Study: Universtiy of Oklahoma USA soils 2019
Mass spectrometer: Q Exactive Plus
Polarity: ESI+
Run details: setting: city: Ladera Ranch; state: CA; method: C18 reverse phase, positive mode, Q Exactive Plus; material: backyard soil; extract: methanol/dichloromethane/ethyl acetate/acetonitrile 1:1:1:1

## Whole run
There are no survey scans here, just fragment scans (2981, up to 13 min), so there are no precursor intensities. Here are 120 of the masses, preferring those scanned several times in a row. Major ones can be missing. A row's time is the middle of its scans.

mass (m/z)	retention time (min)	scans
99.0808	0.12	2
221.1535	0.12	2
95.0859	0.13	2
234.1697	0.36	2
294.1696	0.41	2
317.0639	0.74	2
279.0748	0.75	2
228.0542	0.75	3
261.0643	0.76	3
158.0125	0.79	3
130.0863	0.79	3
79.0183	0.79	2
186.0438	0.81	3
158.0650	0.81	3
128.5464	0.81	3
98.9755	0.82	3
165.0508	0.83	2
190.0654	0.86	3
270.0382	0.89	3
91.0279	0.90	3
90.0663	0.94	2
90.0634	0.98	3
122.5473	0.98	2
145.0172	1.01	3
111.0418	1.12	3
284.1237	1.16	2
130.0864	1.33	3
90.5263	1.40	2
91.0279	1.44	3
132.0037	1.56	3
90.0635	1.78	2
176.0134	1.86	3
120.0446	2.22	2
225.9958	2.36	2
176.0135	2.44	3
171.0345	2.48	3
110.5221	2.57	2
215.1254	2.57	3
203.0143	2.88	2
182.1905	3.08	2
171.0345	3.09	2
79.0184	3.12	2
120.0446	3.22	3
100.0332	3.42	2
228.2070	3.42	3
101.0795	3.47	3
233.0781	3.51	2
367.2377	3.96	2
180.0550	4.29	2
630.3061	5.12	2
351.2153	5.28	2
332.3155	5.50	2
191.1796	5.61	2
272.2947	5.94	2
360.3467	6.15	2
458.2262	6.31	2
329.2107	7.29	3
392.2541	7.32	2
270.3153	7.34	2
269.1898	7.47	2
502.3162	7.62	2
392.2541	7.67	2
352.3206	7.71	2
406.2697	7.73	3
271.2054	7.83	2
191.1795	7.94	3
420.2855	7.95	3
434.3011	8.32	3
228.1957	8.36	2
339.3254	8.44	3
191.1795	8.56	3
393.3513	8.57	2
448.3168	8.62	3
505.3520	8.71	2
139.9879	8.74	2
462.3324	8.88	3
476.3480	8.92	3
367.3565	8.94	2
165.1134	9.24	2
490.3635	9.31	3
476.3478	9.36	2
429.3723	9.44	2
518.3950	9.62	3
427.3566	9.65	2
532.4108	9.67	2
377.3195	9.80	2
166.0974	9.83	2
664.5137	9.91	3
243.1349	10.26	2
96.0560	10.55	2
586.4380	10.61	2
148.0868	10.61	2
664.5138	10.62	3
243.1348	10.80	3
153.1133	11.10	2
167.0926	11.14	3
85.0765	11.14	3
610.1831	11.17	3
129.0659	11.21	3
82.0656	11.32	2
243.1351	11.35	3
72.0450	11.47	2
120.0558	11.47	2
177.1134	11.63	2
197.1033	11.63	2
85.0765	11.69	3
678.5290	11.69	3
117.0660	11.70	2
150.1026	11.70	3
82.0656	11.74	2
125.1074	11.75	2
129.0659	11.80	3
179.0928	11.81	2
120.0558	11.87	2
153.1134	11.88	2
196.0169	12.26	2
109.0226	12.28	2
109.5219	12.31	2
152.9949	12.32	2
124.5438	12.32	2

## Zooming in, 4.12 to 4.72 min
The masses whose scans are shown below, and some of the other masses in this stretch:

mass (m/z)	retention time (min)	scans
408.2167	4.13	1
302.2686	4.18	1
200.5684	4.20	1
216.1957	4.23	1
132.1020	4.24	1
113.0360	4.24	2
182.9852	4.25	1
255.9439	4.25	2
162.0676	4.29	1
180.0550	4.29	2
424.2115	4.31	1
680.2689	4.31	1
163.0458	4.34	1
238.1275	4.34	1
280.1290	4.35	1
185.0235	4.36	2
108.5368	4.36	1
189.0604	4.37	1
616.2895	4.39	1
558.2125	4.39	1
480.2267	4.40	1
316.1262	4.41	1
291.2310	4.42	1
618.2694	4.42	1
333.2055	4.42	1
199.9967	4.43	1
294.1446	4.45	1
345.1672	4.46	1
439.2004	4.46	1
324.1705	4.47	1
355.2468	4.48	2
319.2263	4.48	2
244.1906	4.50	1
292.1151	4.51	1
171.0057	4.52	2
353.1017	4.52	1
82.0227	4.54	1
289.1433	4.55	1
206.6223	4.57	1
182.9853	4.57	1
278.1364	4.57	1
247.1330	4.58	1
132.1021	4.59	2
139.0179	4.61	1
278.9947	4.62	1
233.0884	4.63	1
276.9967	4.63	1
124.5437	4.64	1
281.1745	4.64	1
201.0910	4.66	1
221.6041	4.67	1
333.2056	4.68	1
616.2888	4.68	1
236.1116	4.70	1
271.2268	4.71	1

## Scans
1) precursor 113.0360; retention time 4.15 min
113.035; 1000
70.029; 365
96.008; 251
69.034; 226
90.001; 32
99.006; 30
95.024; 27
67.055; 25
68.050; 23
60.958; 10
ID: [M+H]+ of C4H4N2O2; best candidate, uncertain: Uracil, O=c1cc[nH]c(=O)[nH]1. (p = 0.52).
Structure candidates for C4H4N2O2 [M+H]+, most likely first:
Uracil, O=c1cc[nH]c(=O)[nH]1 (0.52)
something else (0.48)
Assigned peaks:
70.029: C3H4NO+
95.024: C4H3N2O+
96.008: C4H2NO2+
113.035: precursor

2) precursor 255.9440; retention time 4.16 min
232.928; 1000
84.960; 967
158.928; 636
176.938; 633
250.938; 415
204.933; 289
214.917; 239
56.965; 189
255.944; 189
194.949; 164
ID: Reads as inorganic or metal-containing ion. (p = 0.80)

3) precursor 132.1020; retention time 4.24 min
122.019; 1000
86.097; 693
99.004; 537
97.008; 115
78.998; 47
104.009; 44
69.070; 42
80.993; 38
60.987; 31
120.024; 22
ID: Ion formula C6H14NO2+; adduct and structure open. Some main peaks are unassigned, so the spectrum may be mixed.

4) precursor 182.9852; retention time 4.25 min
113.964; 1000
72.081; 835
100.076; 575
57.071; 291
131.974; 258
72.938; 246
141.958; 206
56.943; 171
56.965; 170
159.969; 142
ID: Likely iron adduct ion: FeC5H7N2O2+. (p = 0.82)

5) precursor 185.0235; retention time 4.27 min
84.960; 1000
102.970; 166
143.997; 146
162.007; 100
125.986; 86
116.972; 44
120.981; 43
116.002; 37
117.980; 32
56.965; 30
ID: Likely calcium adduct ion: CaC5H9N2O3+. (p = 0.93)

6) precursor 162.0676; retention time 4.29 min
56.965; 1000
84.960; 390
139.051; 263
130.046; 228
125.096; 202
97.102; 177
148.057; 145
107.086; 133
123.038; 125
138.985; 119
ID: By mass alone: 97.102 C7H13+. Formula: undetermined. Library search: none.

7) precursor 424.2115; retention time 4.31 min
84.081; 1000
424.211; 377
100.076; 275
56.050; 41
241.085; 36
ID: Ion formula probably C25H30NO5+. (p = 0.81).
Structure candidates for C25H29NO5 [M+H]+, most likely first:
COc1cc2c(cc1O)C1CC(CC3CCCCN31)OC(=O)CCc1ccc(cc1)O2 (0.35)
COc1cc2c(cc1O)C1CC(CC3CCCCN31)OC(=O)CCc1ccc(O)c-2c1 (0.04)
COc1ccc2c(c1O)-c1cccc(c1)C(O)CC(=O)OC1CC3CCCCN3C2C1 (0.04)
something else (0.57)
Assigned peaks:
56.050: C3H6N+
84.081: C5H10N+
100.076: C5H10NO+
424.211: precursor

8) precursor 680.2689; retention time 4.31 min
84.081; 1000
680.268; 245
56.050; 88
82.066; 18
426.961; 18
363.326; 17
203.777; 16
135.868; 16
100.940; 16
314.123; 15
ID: Ion formula probably C33H39ClF3N7NaO2+. (p = 0.54).
Assigned peaks:
56.050: C3H6N+
84.081: C5H10N+
680.268: precursor

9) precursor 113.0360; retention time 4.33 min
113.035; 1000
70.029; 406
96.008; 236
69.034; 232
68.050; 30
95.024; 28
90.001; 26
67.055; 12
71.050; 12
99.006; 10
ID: [M+H]+ of C4H4N2O2; best candidate, uncertain: Uracil, O=c1cc[nH]c(=O)[nH]1. (p = 0.52).
Structure candidates for C4H4N2O2 [M+H]+, most likely first:
Uracil, O=c1cc[nH]c(=O)[nH]1 (0.52)
something else (0.48)
Assigned peaks:
70.029: C3H4NO+
95.024: C4H3N2O+
96.008: C4H2NO2+
113.035: precursor

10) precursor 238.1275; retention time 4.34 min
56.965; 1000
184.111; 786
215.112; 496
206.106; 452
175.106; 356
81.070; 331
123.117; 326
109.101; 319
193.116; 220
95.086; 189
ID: By mass alone: 123.117 C9H15+, 109.101 C8H13+, 95.086 C7H11+, 81.070 C6H9+. Formula: undetermined. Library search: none.

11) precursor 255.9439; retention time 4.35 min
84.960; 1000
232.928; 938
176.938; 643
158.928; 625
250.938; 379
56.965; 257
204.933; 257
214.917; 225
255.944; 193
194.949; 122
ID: Reads as inorganic or metal-containing ion. (p = 0.80)

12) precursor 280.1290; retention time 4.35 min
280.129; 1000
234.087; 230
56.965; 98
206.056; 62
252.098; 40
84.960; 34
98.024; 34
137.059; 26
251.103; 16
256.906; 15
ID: Neutral losses: C2H4 to 252.098, C2H6O to 234.087. By mass alone: 98.024 C4H4NO2+. Formula: undetermined. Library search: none.

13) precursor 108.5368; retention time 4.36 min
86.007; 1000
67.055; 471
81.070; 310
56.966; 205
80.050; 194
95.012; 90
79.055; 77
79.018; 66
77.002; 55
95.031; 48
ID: Formula: undetermined. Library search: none.

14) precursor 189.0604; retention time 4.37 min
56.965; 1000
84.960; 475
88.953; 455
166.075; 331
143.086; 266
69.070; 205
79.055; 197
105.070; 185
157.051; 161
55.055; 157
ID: By mass alone: 143.086 C11H11+, 79.055 C6H7+, 69.070 C5H9+, 55.055 C4H7+. Formula: undetermined. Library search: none.

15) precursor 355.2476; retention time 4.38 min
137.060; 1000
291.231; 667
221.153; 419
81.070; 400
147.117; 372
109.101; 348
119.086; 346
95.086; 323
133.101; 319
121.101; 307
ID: Ion C20H35O5+, likely [M+H]+ of C20H34O5; structure open. (p = 0.90).
Assigned peaks:
81.070: C6H9+
95.086: C7H11+
109.101: C8H13+
119.086: C9H11+
121.101: C9H13+
133.101: C10H13+
137.060: C8H9O2+
147.117: C11H15+
221.153: C14H21O2+

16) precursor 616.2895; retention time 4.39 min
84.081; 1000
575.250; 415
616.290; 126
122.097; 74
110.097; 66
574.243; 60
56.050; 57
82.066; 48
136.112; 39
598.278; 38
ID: Formula candidates: C36H42NO8+, score 0.65; C29H47NO11P+, score 0.31. If C36H42NO8+: peaks explained: 574.243 C33H36NO8+, 122.097 C8H12N+, 110.097 C7H12N+, 84.081 C5H10N+, 82.066 C5H8N+, 56.050 C3H6N+. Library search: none.

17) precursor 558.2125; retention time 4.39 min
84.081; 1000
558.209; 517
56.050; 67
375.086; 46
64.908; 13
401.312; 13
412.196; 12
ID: By mass alone: 84.081 C5H10N+, 56.050 C3H6N+. Formula candidates: C32H32NO8+, score 0.45. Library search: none.

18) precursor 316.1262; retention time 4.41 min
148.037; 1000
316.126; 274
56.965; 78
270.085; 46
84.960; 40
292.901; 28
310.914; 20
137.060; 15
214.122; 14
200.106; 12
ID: Ion formula C14H19N3NaO4+; adduct and structure open. Another ion of the same compound would help confirm this. (p = 0.92).
Assigned peaks:
148.037: C6H7NNaO2+
270.085: C12H13N3NaO3+
316.126: precursor

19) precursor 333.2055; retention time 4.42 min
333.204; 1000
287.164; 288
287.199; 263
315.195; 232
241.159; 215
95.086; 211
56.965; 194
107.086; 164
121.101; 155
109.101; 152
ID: Ion C20H29O4+, likely [M+H]+ of C20H28O4; structure open. (p = 0.82).
Structure candidates for C20H28O4 [M+H]+, most likely first:
C=C1CC23CC1CCC2C12CCCC(C)(COC1O)C2C3C(=O)O (0.09)
Gibberellin A12, C=C1CC23CC1CCC2C1(C)CCCC(C)(C(=O)O)C1C3C(=O)O (0.09)
something else (0.82)
Assigned peaks:
95.086: C7H11+
107.086: C8H11+
109.101: C8H13+
121.101: C9H13+
241.159: C17H21O+
287.164: C18H23O3+
315.195: C20H27O3+
333.204: precursor

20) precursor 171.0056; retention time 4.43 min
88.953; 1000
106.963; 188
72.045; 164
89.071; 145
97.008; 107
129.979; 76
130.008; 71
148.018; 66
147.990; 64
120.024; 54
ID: Formula: undetermined. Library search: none.

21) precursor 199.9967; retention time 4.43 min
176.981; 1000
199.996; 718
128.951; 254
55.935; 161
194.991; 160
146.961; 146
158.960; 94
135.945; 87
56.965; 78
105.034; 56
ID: Reads as inorganic or metal-containing ion. (p = 0.80)

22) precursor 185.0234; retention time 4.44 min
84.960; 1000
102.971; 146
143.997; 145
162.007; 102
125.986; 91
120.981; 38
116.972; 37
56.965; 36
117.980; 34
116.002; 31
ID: Likely calcium adduct ion: CaC5H9N2O3+. (p = 0.93)

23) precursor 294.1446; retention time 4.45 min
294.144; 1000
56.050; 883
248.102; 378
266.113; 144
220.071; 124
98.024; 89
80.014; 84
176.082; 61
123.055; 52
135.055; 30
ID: Ion C14H20N3O4+, likely [M+H]+ of C14H19N3O4; structure open. (p = 0.74).
Assigned peaks:
56.050: C3H6N+
80.014: C4H2NO+
98.024: C4H4NO2+
123.055: C6H7N2O+
176.082: C9H10N3O+
220.071: C10H10N3O3+
248.102: C12H14N3O3+
266.113: C12H16N3O4+
294.144: precursor

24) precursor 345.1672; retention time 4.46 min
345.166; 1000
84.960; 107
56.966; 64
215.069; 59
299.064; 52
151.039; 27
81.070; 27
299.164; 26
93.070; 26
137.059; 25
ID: Ion formula probably C18H26NaO5+.

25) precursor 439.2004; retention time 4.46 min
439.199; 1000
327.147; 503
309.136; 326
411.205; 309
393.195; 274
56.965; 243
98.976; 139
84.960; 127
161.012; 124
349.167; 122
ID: Neutral losses: CO to 411.205, CH2O2 to 393.195. Formula: undetermined. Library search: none.

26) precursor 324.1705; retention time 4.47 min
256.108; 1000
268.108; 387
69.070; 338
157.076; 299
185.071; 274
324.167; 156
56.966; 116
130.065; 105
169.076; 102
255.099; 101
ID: C19H21N3O2, [M+H]+: neoechinulin A or an isomer (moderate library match). C=CC(C)(C)c1[nH]c2ccccc2c1C=C1NC(=O)C(C)NC1=O The spectrum does not separate it from C=CC(C)(C)c1[nH]c2ccccc2c1Cc1[nH]c(=O)c(C)nc1O.
Assigned peaks:
69.070: C5H9+
130.065: C9H8N+
157.076: C10H9N2+
169.076: C11H9N2+
185.071: C11H9N2O+
256.108: C14H14N3O2+
268.108: C15H14N3O2+
324.167: precursor

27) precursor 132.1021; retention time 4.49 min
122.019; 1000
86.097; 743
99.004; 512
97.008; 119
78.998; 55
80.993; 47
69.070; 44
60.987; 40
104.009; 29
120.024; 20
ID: Ion formula C6H14NO2+; adduct and structure open. Some main peaks are unassigned, so the spectrum may be mixed.

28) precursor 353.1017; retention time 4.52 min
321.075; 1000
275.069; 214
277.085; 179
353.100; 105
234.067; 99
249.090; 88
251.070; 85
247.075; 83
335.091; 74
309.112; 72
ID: Ion C20H17O6+, likely [M+H]+ of C20H16O6; structure open. (p = 0.94).
Assigned peaks:
247.075: C17H11O2+
251.070: C16H11O3+
275.069: C18H11O3+
277.085: C18H13O3+
309.112: C19H17O4+
321.075: C19H13O5+
335.091: C20H15O5+
353.100: precursor

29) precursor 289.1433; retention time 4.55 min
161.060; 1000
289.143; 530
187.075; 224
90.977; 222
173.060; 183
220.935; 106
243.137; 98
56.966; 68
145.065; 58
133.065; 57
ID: Ion formula C17H21O4+; adduct and structure open. (p = 1.00).
Assigned peaks:
133.065: C9H9O+
145.065: C10H9O+
161.060: C10H9O2+
173.060: C11H9O2+
187.075: C12H11O2+
243.137: C16H19O2+
289.143: precursor

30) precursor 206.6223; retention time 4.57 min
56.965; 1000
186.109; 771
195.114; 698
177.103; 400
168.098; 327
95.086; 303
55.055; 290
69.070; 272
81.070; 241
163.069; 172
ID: Formula: undetermined. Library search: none.

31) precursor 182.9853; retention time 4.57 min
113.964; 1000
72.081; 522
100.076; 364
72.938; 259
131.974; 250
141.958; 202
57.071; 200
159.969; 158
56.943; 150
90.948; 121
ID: Likely iron adduct ion: FeC5H7N2O2+. (p = 0.82)

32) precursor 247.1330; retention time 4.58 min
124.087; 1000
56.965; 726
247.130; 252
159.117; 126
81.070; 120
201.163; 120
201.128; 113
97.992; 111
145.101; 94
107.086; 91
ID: Ion formula probably C15H19O3+.

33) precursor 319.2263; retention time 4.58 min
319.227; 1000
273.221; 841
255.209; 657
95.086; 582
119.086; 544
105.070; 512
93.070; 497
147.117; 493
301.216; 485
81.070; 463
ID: Ion C20H31O3+, likely [M+H]+ of C20H30O3; structure open. (p = 0.80).
Structure candidates, most likely first:
C=C1CCC2C(C)(C(=O)O)CCCC2(C)C1CCC(=CCO)CO as [M+H-H2O]+ (0.07)
Isosteviol, CC12CCC3C(CCC4C(C)(C(=O)O)CCCC34C)(CC1=O)C2 as [M+H]+ (0.05)
Steviol, C=C1CC23CCC4C(C)(C(=O)O)CCCC4(C)C2CCC1(O)C3 as [M+H]+ (0.05)
something else (0.83)
Assigned peaks:
81.070: C6H9+
93.070: C7H9+
95.086: C7H11+
105.070: C8H9+
119.086: C9H11+
147.117: C11H15+
273.221: C19H29O+
301.216: C20H29O2+
319.227: precursor

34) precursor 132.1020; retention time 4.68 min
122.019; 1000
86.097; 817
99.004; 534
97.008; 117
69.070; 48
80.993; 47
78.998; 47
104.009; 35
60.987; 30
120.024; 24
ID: Ion formula C6H14NO2+; adduct and structure open. Some main peaks are unassigned, so the spectrum may be mixed.

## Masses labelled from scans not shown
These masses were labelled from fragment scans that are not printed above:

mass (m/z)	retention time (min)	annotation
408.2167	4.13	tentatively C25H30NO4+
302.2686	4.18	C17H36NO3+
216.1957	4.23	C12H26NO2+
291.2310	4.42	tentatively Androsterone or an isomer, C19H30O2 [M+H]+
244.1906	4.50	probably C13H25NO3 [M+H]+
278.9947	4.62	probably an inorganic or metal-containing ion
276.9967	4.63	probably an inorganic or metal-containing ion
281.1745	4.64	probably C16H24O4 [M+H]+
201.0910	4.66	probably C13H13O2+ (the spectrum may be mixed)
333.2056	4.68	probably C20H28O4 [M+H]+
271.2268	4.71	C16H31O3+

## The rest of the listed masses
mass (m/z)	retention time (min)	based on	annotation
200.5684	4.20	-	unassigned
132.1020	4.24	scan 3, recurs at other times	probably C6H14NO2+ (the spectrum may be mixed) (perhaps background, or a peak's tail)
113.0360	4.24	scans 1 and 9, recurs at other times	tentatively Uracil, C4H4N2O2 [M+H]+ (perhaps background, or a peak's tail)
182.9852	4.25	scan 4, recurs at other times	probably an iron adduct ion (perhaps background, or a peak's tail)
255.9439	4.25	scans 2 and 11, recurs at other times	probably an inorganic or metal-containing ion (perhaps background, or a peak's tail)
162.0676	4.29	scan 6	unassigned
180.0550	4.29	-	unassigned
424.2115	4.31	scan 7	tentatively C25H30NO5+
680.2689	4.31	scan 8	tentatively C33H39ClF3N7NaO2+
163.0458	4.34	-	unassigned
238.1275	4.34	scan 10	unassigned
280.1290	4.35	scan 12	unassigned
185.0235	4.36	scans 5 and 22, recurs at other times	probably a calcium adduct ion (perhaps background, or a peak's tail)
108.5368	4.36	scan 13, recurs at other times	unassigned (perhaps background, or a peak's tail)
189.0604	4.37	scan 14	unassigned
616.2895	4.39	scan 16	unassigned
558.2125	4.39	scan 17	unassigned
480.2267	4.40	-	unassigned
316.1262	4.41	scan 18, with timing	probably [M+Na]+ of the molecule that gives 294.1446 (C14H19N3O4)
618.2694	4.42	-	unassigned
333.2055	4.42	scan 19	probably C20H28O4 [M+H]+
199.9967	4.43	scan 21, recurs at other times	probably an inorganic or metal-containing ion (perhaps background, or a peak's tail)
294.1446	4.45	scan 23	probably C14H19N3O4 [M+H]+
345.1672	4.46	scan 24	tentatively C18H26NaO5+
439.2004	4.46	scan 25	unassigned
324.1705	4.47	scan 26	tentatively neoechinulin A or an isomer, C19H21N3O2 [M+H]+
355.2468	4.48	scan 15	probably C20H34O5 [M+H]+
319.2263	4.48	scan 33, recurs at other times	probably C20H30O3 [M+H]+ (perhaps background, or a peak's tail)
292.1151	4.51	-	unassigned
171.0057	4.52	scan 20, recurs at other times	unassigned (perhaps background, or a peak's tail)
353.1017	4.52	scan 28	probably C20H16O6 [M+H]+
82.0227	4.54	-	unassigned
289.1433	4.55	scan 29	C17H21O4+
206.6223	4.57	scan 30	unassigned
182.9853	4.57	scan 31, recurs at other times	probably an iron adduct ion (perhaps background, or a peak's tail)
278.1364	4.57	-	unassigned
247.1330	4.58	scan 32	tentatively C15H19O3+
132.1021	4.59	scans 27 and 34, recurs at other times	probably C6H14NO2+ (the spectrum may be mixed) (perhaps background, or a peak's tail)
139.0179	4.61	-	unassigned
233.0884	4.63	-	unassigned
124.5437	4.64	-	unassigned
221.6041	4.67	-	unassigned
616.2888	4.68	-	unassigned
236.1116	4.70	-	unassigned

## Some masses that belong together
- At 4.45 min, 2 masses probably come from one molecule, C14H19N3O4: 294.1446 [M+H]+ and 316.1262 [M+Na]+.